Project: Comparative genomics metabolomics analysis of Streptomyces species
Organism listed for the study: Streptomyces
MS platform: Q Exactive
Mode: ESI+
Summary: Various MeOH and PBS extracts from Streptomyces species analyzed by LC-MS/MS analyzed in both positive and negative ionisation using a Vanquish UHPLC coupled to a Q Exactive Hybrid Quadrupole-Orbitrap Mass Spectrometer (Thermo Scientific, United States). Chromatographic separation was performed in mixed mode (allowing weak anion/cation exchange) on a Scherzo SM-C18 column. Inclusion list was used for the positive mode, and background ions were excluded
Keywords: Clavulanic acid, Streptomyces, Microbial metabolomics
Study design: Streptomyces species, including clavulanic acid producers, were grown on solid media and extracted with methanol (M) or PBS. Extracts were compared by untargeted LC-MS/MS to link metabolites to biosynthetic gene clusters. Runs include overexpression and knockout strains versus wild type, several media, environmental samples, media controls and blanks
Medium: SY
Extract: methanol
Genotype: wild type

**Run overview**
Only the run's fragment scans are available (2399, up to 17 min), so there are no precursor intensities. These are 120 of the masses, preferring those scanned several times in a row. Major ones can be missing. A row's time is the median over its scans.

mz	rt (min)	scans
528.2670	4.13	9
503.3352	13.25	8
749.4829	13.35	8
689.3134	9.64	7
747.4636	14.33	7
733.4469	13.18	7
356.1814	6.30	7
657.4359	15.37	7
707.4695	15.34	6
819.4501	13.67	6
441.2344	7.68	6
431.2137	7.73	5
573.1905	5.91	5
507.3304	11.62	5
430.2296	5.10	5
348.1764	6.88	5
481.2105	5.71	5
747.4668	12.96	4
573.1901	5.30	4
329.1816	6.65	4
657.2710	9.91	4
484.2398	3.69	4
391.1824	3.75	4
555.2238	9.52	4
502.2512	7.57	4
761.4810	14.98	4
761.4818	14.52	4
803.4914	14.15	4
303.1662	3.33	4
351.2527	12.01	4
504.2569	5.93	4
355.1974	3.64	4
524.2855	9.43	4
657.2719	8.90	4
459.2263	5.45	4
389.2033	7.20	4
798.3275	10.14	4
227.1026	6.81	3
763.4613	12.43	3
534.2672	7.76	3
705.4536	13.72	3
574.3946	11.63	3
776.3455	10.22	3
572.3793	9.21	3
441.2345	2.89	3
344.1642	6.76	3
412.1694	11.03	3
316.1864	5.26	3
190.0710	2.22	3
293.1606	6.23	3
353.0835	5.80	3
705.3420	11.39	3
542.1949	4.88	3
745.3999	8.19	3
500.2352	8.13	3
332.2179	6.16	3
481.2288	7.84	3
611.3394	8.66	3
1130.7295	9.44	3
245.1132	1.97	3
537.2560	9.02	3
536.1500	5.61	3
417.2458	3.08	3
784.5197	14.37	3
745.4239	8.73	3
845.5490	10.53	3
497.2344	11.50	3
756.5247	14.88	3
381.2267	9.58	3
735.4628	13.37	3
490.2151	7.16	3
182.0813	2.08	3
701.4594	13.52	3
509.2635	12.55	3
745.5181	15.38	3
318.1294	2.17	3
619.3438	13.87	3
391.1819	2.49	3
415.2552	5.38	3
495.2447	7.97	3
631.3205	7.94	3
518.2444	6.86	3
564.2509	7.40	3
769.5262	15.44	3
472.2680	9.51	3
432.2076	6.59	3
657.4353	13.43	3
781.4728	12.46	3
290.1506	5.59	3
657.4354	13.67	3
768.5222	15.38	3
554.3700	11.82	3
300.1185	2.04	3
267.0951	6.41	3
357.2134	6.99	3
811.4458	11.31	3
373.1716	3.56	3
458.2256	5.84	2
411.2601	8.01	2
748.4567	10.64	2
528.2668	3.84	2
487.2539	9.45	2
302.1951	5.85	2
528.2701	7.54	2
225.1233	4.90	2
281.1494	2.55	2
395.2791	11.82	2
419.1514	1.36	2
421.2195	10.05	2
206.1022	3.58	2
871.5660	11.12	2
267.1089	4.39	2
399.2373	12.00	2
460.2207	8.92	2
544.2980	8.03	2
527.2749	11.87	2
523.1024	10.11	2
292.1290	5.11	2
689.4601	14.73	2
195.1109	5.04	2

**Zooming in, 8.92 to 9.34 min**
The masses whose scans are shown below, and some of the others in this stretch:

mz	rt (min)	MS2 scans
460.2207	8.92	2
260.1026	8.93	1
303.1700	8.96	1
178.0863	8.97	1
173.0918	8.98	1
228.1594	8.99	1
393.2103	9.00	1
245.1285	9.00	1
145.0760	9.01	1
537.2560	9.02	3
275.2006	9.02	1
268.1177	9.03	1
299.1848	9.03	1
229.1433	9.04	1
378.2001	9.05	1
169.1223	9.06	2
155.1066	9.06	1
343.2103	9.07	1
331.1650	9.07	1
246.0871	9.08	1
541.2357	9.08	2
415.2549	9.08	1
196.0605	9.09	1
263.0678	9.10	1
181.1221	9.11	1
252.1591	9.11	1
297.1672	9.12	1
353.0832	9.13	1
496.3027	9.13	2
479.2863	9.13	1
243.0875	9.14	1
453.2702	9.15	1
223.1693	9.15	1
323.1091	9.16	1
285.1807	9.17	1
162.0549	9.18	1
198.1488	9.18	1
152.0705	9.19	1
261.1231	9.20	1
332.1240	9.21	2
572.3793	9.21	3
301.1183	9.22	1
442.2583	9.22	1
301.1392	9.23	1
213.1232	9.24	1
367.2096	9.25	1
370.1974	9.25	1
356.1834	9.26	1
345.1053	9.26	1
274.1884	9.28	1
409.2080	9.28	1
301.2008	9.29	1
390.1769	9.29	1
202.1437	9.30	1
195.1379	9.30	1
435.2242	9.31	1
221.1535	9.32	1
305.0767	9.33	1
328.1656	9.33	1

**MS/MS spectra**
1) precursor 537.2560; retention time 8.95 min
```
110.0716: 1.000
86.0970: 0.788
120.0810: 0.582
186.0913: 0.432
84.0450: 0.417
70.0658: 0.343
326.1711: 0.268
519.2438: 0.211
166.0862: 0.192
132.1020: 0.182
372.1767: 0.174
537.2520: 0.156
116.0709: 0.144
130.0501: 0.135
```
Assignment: Ion C25H37N4O9+, likely [M+H]+ of C25H36N4O9; structure open. Estimated probability 0.98. Class: Carboxylic acids and derivatives.
Fragment ions: 537.2520 precursor; 372.1767 C16H26N3O7+ loss of C9H11NO2; 326.1711 C15H24N3O5+; 186.0913 C12H12NO+; 166.0862 C9H12NO2+; 132.1020 C6H14NO2+; 130.0501 C5H8NO3+; 120.0810 C8H10N+; 116.0709 C5H10NO2+; 110.0716 C5H8N3+; 86.0970 C5H12N+; 84.0450 C4H6NO+; 70.0658 C4H8N+

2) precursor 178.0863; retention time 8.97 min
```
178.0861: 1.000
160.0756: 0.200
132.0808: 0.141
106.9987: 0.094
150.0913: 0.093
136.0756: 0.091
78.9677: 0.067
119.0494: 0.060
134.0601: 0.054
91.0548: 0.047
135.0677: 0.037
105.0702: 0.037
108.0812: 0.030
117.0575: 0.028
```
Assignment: Composition C10H12NO2+; not identified further. Estimated probability 0.98.
Fragment ions: 178.0861 precursor; 160.0756 C10H10NO+ loss of H2O; 150.0913 C9H12NO+ loss of CO; 136.0756 C8H10NO+ loss of C2H2O; 135.0677 C8H9NO+•; 134.0601 C8H8NO+ loss of C2H4O; 132.0808 C9H10N+ loss of CH2O2; 119.0494 C8H7O+ loss of C2H5NO; 117.0575 C8H7N+•; 108.0812 C7H10N+ loss of C3H2O2; 105.0702 C8H9+ loss of C2H3NO2; 91.0548 C7H7+ loss of C3H5NO2

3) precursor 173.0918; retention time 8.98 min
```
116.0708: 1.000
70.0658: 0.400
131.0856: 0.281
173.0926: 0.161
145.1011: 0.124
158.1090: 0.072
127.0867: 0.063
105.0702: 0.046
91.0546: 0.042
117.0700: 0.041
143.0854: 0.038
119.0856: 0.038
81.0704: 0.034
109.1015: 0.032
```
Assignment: Tentative composition C7H13N2O3+. This spectrum alone may not be enough to confirm it. Estimated probability 0.65.
Fragment ions: 173.0926 precursor; 127.0867 C6H11N2O+ loss of CH2O2; 116.0708 C5H10NO2+ loss of C2H3NO; 70.0658 C4H8N+ loss of C3H5NO3
Structure candidates for C7H12N2O3 [M+H]+, most likely first: Glycyl-L-proline, NCC(=O)N1CCCC1C(=O)O 49%; other 51%

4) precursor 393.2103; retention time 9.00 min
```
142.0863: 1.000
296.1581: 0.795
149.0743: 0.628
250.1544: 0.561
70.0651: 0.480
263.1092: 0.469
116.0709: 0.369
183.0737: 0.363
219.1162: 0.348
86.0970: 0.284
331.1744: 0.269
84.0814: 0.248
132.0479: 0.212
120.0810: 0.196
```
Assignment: Low-mass fragments fit 142.0863 C7H12NO2+, 120.0810 C8H10N+, 116.0709 C5H10NO2+, 86.0970 C5H12N+, 84.0814 C5H10N+, 70.0651 C4H8N+. No confident formula. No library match.

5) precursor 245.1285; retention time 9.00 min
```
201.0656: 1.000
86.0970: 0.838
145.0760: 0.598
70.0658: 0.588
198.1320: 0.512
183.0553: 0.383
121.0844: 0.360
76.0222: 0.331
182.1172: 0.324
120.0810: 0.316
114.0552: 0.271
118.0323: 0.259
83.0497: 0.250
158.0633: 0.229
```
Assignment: Tentative composition C14H17N2O2+. Estimated probability 0.87.
Fragment ions: 201.0656 C11H9N2O2+ loss of C3H8; 183.0553 C11H7N2O+; 145.0760 C9H9N2+ loss of C5H8O2; 120.0810 C8H10N+ loss of C6H7NO2; 114.0552 C5H8NO2+ loss of C9H9N; 86.0970 C5H12N+ loss of C9H5NO2; 83.0497 C5H7O+ loss of C9H10N2O; 70.0658 C4H8N+ loss of C10H9NO2
Structure candidates for C14H16N2O2 [M+H]+, most likely first: cyclo(L-Phe-D-Pro), O=C1NC(Cc2ccccc2)C(=O)N2CCCC12 34%; other 66%

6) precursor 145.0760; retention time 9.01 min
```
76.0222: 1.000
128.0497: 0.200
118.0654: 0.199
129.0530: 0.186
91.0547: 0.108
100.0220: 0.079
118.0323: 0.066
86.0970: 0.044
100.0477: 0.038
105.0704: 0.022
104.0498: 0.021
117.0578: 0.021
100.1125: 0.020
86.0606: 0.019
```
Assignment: Ion C9H9N2+, likely [M+H]+ of C9H8N2; structure open. Much of the strong signal is not assigned to this ion.

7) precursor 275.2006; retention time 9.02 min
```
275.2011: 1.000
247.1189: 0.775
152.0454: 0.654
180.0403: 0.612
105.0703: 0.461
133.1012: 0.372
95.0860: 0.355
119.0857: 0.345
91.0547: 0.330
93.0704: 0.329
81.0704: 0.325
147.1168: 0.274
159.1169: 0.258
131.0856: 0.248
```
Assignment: Low-mass fragments fit 159.1169 C12H15+, 147.1168 C11H15+, 133.1012 C10H13+, 131.0856 C10H11+, 119.0857 C9H11+, 105.0703 C8H9+, 95.0860 C7H11+, 93.0704 C7H9+, 91.0547 C7H7+, 81.0704 C6H9+. No confident formula. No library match.

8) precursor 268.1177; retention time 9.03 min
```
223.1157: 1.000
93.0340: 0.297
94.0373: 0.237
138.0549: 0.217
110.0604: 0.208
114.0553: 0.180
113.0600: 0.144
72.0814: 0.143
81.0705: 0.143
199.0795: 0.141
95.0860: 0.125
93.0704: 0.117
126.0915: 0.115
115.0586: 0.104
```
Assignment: Tentative composition C13H18NO5+. Estimated probability 0.58.
Fragment ions: 138.0549 C7H8NO2+ loss of C6H10O3; 126.0915 C7H12NO+ loss of C6H6O4; 114.0553 C5H8NO2+ loss of C8H10O3; 113.0600 C6H9O2+ loss of C7H9NO3; 110.0604 C6H8NO+ loss of C7H10O4; 95.0860 C7H11+ loss of C6H7NO5; 93.0704 C7H9+ loss of C6H9NO5; 93.0340 C6H5O+ loss of C7H13NO4; 81.0705 C6H9+ loss of C7H9NO5; 72.0814 C4H10N+ loss of C9H8O5

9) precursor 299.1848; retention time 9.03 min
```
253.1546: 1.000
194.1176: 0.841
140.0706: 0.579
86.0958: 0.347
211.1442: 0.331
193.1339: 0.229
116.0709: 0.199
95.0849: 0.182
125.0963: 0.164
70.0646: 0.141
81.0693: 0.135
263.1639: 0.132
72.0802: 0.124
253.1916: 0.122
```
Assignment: Mass differences fit 2 H2O to 263.1639. Low-mass fragments fit 125.0963 C8H13O+. No confident formula. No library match.

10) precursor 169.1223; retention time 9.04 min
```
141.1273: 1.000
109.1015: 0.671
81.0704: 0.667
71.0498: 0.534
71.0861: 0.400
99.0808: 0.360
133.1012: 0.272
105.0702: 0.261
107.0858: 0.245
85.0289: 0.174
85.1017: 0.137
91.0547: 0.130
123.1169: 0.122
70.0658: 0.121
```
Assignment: Formula only (level 4): ion C10H17O2+; adduct uncertain.
Fragment ions: 141.1273 C9H17O+ loss of CO; 133.1012 C10H13+ loss of 2 H2O; 123.1169 C9H15+ loss of CH2O2; 109.1015 C8H13+ loss of C2H4O2; 107.0858 C8H11+ loss of C2H6O2; 105.0702 C8H9+; 99.0808 C6H11O+ loss of C4H6O; 91.0547 C7H7+; 85.1017 C6H13+ loss of C4H4O2; 85.0289 C4H5O2+ loss of C6H12; 81.0704 C6H9+ loss of C4H8O2; 71.0861 C5H11+ loss of C5H6O2; 71.0498 C4H7O+ loss of C6H10O

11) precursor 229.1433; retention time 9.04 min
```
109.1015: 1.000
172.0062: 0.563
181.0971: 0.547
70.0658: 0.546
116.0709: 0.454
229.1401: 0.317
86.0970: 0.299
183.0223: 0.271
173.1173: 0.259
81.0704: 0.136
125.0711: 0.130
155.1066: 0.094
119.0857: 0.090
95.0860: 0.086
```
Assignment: Low-mass fragments fit 173.1173 C9H17O3+, 155.1066 C9H15O2+, 109.1015 C8H13+, 95.0860 C7H11+, 86.0970 C5H12N+, 81.0704 C6H9+. No confident formula. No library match.

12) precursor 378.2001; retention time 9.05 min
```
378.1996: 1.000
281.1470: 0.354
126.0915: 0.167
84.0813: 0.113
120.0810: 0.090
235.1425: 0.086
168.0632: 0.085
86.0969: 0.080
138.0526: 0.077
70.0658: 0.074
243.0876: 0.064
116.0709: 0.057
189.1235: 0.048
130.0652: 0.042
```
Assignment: Tentative composition C17H29N3NaO5+. This scan alone may not settle the call. Estimated probability 0.79.
Fragment ions: 378.1996 precursor; 281.1470 C12H22N2NaO4+ loss of C5H7NO; 235.1425 C11H20N2NaO2+ loss of C6H9NO3; 189.1235 C8H17N2O3+ loss of C9H12NNaO2; 168.0632 C6H11NNaO3+; 138.0526 C5H9NNaO2+; 130.0652 C9H8N+; 126.0915 C7H12NO+; 120.0810 C8H10N+; 116.0709 C5H10NO2+; 86.0969 C5H12N+; 84.0813 C5H10N+; 70.0658 C4H8N+

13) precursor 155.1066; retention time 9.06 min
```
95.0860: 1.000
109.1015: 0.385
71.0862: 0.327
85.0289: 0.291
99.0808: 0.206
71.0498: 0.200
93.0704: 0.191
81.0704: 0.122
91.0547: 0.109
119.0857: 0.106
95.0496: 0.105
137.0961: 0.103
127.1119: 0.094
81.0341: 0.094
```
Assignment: Ion C9H15O2+, likely [M+H]+ of C9H14O2; structure open. Estimated probability 0.90.
Fragment ions: 137.0961 C9H13O+ loss of H2O; 127.1119 C8H15O+ loss of CO; 119.0857 C9H11+ loss of 2 H2O; 109.1015 C8H13+ loss of CH2O2; 99.0808 C6H11O+ loss of C3H4O; 95.0860 C7H11+ loss of C2H4O2; 95.0496 C6H7O+ loss of C3H8O; 93.0704 C7H9+ loss of C2H6O2; 91.0547 C7H7+; 85.0289 C4H5O2+ loss of C5H10; 81.0704 C6H9+ loss of C3H6O2; 81.0341 C5H5O+ loss of C4H10O; 71.0862 C5H11+ loss of C4H4O2; 71.0498 C4H7O+ loss of C5H8O
Structure candidates for C9H14O2 [M+H]+, most likely first: 5-pent-1-enyloxolan-2-one, CCCC=CC1CCC(=O)O1 7%; 5-(3-methylbut-1-enyl)oxolan-2-one, CC(C)C=CC1CCC(=O)O1 4%; other 89%

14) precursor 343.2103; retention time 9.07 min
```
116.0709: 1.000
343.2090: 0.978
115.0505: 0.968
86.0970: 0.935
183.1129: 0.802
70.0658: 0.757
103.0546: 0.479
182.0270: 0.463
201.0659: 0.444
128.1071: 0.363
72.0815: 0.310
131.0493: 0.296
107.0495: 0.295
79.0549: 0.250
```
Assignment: Low-mass fragments fit 128.1071 C7H14NO+, 116.0709 C5H10NO2+, 115.0505 C4H7N2O2+, 107.0495 C7H7O+, 103.0546 C8H7+, 86.0970 C5H12N+. No confident formula. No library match.

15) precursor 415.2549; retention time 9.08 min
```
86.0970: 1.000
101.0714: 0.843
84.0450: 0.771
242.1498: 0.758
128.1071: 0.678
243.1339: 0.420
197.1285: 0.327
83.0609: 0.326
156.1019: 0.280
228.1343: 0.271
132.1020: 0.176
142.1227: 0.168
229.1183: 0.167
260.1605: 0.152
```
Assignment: Ion C19H35N4O6+, likely [M+H]+ of C19H34N4O6; structure open. Estimated probability 1.00.
Fragment ions: 260.1605 C11H22N3O4+ loss of C8H13NO2; 243.1339 C11H19N2O4+ loss of C8H16N2O2; 242.1498 C11H20N3O3+ loss of C8H15NO3; 229.1183 C10H17N2O4+ loss of C9H18N2O2; 228.1343 C10H18N3O3+ loss of C9H17NO3; 197.1285 C10H17N2O2+; 156.1019 C8H14NO2+; 142.1227 C8H16NO+; 132.1020 C6H14NO2+; 128.1071 C7H14NO+; 101.0714 C4H9N2O+; 86.0970 C5H12N+; 84.0450 C4H6NO+; 83.0609 C4H7N2+

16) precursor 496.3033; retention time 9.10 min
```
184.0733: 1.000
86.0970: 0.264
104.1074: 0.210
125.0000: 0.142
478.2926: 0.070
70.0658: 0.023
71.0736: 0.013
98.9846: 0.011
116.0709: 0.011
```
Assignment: Lipid PC 15:0 (C23H46NO8P, [M+H]+); chains and positions are not fixed. Estimated probability 0.95.
Fragment ions: 478.2926 C23H45NO7P+ loss of H2O; 184.0733 C5H15NO4P+; 125.0000 C2H6O4P+; 104.1074 C5H14NO+; 86.0970 C5H12N+

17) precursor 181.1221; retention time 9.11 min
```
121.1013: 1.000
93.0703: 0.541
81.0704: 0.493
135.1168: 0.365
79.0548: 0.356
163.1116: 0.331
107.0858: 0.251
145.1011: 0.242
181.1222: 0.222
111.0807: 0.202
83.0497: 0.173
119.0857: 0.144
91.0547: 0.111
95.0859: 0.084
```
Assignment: Composition C11H17O2+; not identified further. Estimated probability 1.00.
Fragment ions: 181.1222 precursor; 163.1116 C11H15O+ loss of H2O; 145.1011 C11H13+ loss of 2 H2O; 135.1168 C10H15+ loss of CH2O2; 121.1013 C9H13+ loss of C2H4O2; 119.0857 C9H11+ loss of C2H6O2; 111.0807 C7H11O+ loss of C4H6O; 107.0858 C8H11+ loss of C3H6O2; 95.0859 C7H11+ loss of C4H6O2; 93.0703 C7H9+ loss of C4H8O2; 91.0547 C7H7+ loss of C4H10O2; 83.0497 C5H7O+ loss of C6H10O; 81.0704 C6H9+ loss of C5H8O2; 79.0548 C6H7+ loss of C5H10O2

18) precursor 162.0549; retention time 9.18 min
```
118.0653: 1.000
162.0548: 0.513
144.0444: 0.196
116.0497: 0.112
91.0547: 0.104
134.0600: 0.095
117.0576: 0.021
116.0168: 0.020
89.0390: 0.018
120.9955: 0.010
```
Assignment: Putatively Indole-3-carboxylic acid (C9H7NO2, [M+H]+): O=C(O)c1c[nH]c2ccccc12.
Fragment ions: 162.0548 precursor; 144.0444 C9H6NO+ loss of H2O; 134.0600 C8H8NO+ loss of CO; 118.0653 C8H8N+ loss of CO2; 116.0497 C8H6N+ loss of CH2O2; 91.0547 C7H7+ loss of C2HNO2; 89.0390 C7H5+ loss of C2H3NO2

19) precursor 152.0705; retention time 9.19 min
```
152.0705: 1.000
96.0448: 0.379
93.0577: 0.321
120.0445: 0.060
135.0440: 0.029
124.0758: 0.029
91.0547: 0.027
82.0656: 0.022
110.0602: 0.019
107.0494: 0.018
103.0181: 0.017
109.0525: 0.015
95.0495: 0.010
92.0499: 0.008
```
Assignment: Composition C8H10NO2+; not identified further. Estimated probability 1.00.
Fragment ions: 152.0705 precursor; 135.0440 C8H7O2+ loss of NH3; 124.0758 C7H10NO+ loss of CO; 120.0445 C7H6NO+ loss of CH4O; 110.0602 C6H8NO+ loss of C2H2O; 107.0494 C7H7O+ loss of CH3NO; 96.0448 C5H6NO+ loss of C3H4O; 93.0577 C6H7N+•; 91.0547 C7H7+ loss of CH3NO2; 82.0656 C5H8N+ loss of C3H2O2

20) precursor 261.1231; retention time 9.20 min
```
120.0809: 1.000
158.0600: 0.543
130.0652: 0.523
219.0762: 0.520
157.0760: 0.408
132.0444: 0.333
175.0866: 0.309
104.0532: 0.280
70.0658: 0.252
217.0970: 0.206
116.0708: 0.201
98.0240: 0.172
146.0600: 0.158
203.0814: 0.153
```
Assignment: Ion C14H17N2O3+, likely [M+H]+ of C14H16N2O3; structure open. Estimated probability 0.83.
Fragment ions: 219.0762 C11H11N2O3+ loss of C3H6; 217.0970 C12H13N2O2+ loss of C2H4O; 203.0814 C11H11N2O2+ loss of C3H6O; 175.0866 C10H11N2O+ loss of C4H6O2; 158.0600 C10H8NO+ loss of C4H9NO2; 157.0760 C10H9N2+ loss of C4H8O3; 146.0600 C9H8NO+ loss of C5H9NO2; 132.0444 C8H6NO+ loss of C6H11NO2; 130.0652 C9H8N+ loss of C5H9NO3; 120.0809 C8H10N+ loss of C6H7NO3; 116.0708 C5H10NO2+ loss of C9H7NO; 98.0240 C4H4NO2+ loss of C10H13NO; 70.0658 C4H8N+ loss of C10H9NO3

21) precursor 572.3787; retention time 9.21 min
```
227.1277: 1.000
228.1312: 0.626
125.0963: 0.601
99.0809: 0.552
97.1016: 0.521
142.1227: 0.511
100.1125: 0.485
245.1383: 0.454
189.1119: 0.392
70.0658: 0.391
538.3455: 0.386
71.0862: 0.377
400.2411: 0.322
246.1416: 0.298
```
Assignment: Tentative composition C30H54NO9+. This spectrum alone may not be enough to confirm it. Estimated probability 0.66.
Fragment ions: 246.1416 C19H18+•; 245.1383 C12H21O5+; 227.1277 C12H19O4+; 189.1119 C9H17O4+; 125.0963 C8H13O+; 99.0809 C6H11O+; 97.1016 C7H13+; 71.0862 C5H11+

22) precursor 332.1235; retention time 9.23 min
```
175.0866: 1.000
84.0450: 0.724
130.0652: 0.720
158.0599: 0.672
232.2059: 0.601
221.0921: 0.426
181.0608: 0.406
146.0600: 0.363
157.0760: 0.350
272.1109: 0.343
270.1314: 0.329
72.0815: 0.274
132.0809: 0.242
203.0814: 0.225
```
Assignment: Ion C16H18N3O5+, likely [M+H]+ of C16H17N3O5; structure open. Estimated probability 0.76.
Fragment ions: 221.0921 C11H13N2O3+ loss of C5H5NO2; 203.0814 C11H11N2O2+ loss of C5H7NO3; 181.0608 C8H9N2O3+ loss of C8H9NO2; 175.0866 C10H11N2O+ loss of C6H7NO4; 158.0599 C10H8NO+ loss of C6H10N2O4; 157.0760 C10H9N2+ loss of C6H9NO5; 146.0600 C9H8NO+ loss of C7H10N2O4; 132.0809 C9H10N+; 130.0652 C9H8N+; 84.0450 C4H6NO+; 72.0815 C4H10N+

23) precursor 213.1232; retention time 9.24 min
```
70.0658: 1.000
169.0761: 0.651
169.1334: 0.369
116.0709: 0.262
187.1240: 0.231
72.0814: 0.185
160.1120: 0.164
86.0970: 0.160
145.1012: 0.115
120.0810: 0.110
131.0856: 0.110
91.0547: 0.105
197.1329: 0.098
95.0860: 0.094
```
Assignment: Ion C10H17N2O3+, likely [M+H]+ of C10H16N2O3; structure open. Estimated probability 0.74.
Fragment ions: 169.1334 C9H17N2O+ loss of CO2; 120.0810 C8H10N+ loss of C2H7NO3; 116.0709 C5H10NO2+ loss of C5H7NO; 95.0860 C7H11+ loss of C3H6N2O3; 91.0547 C7H7+ loss of C3H10N2O3; 86.0970 C5H12N+ loss of C5H5NO3; 72.0814 C4H10N+ loss of C6H7NO3; 70.0658 C4H8N+ loss of C6H9NO3
Structure candidates for C10H16N2O3 [M+H]+, most likely first: Butabarbital, CCC(C)C1(CC)C(=O)N=C(O)NC1=O 10%; Pro-Pro, O=C(O)C1CCCN1C(=O)C1CCCN1 3%; other 87%

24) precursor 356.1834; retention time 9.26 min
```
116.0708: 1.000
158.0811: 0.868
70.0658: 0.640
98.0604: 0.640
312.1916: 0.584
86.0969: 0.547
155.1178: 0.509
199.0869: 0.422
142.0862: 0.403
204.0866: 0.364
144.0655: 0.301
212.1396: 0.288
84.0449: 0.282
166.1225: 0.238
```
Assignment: Tentative formulas, best first: C14H31NO7P+ 0.51. If C14H31NO7P+: assigned product ions: 166.1225 C10H16NO+, 158.0811 C7H12NO3+, 144.0655 C6H10NO3+, 142.0862 C7H12NO2+, 116.0708 C5H10NO2+, 98.0604 C5H8NO+, 86.0969 C5H12N+, 84.0449 C4H6NO+, 70.0658 C4H8N+. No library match.

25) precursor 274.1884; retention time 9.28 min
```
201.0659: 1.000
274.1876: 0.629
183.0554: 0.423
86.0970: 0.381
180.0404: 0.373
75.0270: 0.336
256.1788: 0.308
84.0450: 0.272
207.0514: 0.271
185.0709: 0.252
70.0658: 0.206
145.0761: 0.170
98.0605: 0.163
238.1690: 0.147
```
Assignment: Mass differences fit H2O to 256.1788. Low-mass fragments fit 98.0605 C5H8NO+, 86.0970 C5H12N+, 84.0450 C4H6NO+. No confident formula. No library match.

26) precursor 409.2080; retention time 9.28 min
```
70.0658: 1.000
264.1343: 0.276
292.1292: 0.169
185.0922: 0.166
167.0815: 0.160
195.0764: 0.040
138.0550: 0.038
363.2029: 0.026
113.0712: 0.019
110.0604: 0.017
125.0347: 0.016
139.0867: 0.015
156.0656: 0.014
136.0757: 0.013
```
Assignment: Ion C19H29N4O6+, likely [M+H]+ of C19H28N4O6; structure open. Estimated probability 0.75.
Fragment ions: 292.1292 C14H18N3O4+ loss of C5H11NO2; 264.1343 C13H18N3O3+ loss of C6H11NO3; 185.0922 C8H13N2O3+; 167.0815 C8H11N2O2+; 70.0658 C4H8N+

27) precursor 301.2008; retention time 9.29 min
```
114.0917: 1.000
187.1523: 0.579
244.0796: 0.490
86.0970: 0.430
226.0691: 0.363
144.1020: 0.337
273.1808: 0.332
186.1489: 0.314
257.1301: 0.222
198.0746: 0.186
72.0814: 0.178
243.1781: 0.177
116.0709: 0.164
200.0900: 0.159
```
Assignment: Low-mass fragments fit 114.0917 C6H12NO+, 86.0970 C5H12N+. No confident formula. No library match.

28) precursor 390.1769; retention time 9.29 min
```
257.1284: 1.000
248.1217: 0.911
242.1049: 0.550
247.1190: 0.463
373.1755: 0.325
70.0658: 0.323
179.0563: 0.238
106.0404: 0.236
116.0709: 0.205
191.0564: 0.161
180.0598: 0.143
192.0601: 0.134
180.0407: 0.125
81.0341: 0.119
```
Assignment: Tentative composition C18H24N5O5+. Estimated probability 0.58.
Fragment ions: 373.1755 C18H23N5O4+•; 257.1284 C15H17N2O2+ loss of C3H7N3O3; 247.1190 C12H15N4O2+ loss of C6H9NO3; 242.1049 C12H12N5O+ loss of C6H12O4; 191.0564 C8H7N4O2+ loss of C10H17NO3; 180.0407 C7H6N3O3+; 179.0563 C7H7N4O2+; 116.0709 C5H10NO2+; 106.0404 C5H4N3+; 81.0341 C5H5O+; 70.0658 C4H8N+

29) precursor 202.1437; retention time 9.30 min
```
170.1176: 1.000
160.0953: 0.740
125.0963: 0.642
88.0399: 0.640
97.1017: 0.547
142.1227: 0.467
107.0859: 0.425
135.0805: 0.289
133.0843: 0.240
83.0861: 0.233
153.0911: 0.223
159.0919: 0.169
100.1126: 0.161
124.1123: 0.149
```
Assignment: Ion C10H20NO3+, likely [M+H]+ of C10H19NO3; structure open. Estimated probability 0.94. Class: Fatty Acyls.
Fragment ions: 170.1176 C9H16NO2+ loss of CH4O; 153.0911 C9H13O2+; 142.1227 C8H16NO+ loss of C2H4O2; 135.0805 C9H11O+; 125.0963 C8H13O+ loss of C2H7NO2; 124.1123 C8H14N+ loss of C2H6O3; 107.0859 C8H11+; 100.1126 C6H14N+ loss of C4H6O3; 97.1017 C7H13+ loss of C3H7NO3; 88.0399 C3H6NO2+ loss of C7H14O; 83.0861 C6H11+ loss of C4H9NO3
Structure candidates for C10H19NO3 [M+H]+, most likely first: methyl 9-amino-9-oxononanoate, COC(=O)CCCCCCCC(N)=O 42%; 10-amino-10-oxodecanoic acid, NC(=O)CCCCCCCCC(=O)O 3%; 8-amino-3,6-dimethyl-8-oxooctanoic acid, CC(CCC(C)CC(=O)O)CC(N)=O 3%; other 52%

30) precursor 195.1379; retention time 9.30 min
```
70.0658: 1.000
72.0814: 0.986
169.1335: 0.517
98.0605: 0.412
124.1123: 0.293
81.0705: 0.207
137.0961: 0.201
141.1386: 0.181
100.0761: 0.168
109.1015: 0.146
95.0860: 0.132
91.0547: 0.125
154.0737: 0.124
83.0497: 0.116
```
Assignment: Low-mass fragments fit 141.1386 C8H17N2+, 137.0961 C9H13O+, 124.1123 C8H14N+, 109.1015 C8H13+, 95.0860 C7H11+, 91.0547 C7H7+, 83.0497 C5H7O+, 81.0705 C6H9+. No confident formula. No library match.

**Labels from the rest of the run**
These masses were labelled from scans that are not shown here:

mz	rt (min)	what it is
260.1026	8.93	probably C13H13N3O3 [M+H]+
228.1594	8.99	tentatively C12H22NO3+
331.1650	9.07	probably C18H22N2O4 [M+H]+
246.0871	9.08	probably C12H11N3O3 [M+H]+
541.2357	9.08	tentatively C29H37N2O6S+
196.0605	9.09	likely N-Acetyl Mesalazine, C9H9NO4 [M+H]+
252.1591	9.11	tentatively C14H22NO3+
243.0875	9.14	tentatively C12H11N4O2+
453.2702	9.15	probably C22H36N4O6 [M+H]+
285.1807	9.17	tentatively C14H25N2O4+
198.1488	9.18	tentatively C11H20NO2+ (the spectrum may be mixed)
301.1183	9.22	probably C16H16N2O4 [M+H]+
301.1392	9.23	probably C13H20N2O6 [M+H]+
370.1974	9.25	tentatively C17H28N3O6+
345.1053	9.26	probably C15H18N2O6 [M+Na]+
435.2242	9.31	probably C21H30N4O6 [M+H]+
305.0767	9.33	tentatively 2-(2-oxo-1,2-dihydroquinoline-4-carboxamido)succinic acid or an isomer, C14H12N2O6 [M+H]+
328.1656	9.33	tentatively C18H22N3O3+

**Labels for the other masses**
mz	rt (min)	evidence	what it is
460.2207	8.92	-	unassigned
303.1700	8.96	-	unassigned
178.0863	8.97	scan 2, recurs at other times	C10H12NO2+ (perhaps background, or a peak's tail)
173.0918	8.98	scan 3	tentatively C7H13N2O3+
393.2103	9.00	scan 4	unassigned
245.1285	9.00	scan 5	tentatively C14H17N2O2+
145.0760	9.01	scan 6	probably C9H8N2 [M+H]+ (the spectrum may be mixed)
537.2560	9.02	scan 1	probably C25H36N4O9 [M+H]+
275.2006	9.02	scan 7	unassigned
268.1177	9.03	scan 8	tentatively C13H18NO5+
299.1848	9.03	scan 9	unassigned
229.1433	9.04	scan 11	unassigned
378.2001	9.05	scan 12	tentatively C17H29N3NaO5+
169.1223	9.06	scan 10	C10H17O2+
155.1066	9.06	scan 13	probably C9H14O2 [M+H]+
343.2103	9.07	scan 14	unassigned
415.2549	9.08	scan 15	probably C19H34N4O6 [M+H]+
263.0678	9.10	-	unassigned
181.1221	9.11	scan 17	C11H17O2+
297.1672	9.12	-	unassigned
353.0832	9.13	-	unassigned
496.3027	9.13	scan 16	PC 15:0, C23H46NO8P [M+H]+
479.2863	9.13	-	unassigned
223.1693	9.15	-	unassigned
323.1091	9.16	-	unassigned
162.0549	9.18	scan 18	putatively Indole-3-carboxylic acid, C9H7NO2 [M+H]+
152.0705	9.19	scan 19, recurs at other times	C8H10NO2+ (perhaps background, or a peak's tail)
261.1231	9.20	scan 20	probably C14H16N2O3 [M+H]+
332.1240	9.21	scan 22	probably C16H17N3O5 [M+H]+
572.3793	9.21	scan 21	tentatively C30H54NO9+
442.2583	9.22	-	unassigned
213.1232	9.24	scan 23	probably C10H16N2O3 [M+H]+
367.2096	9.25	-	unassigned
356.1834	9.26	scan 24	unassigned
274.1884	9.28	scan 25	unassigned
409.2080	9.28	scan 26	probably C19H28N4O6 [M+H]+
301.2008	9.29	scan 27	unassigned
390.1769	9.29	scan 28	tentatively C18H24N5O5+
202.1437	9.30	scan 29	probably C10H19NO3 [M+H]+
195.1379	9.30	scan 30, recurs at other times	unassigned (perhaps background, or a peak's tail)
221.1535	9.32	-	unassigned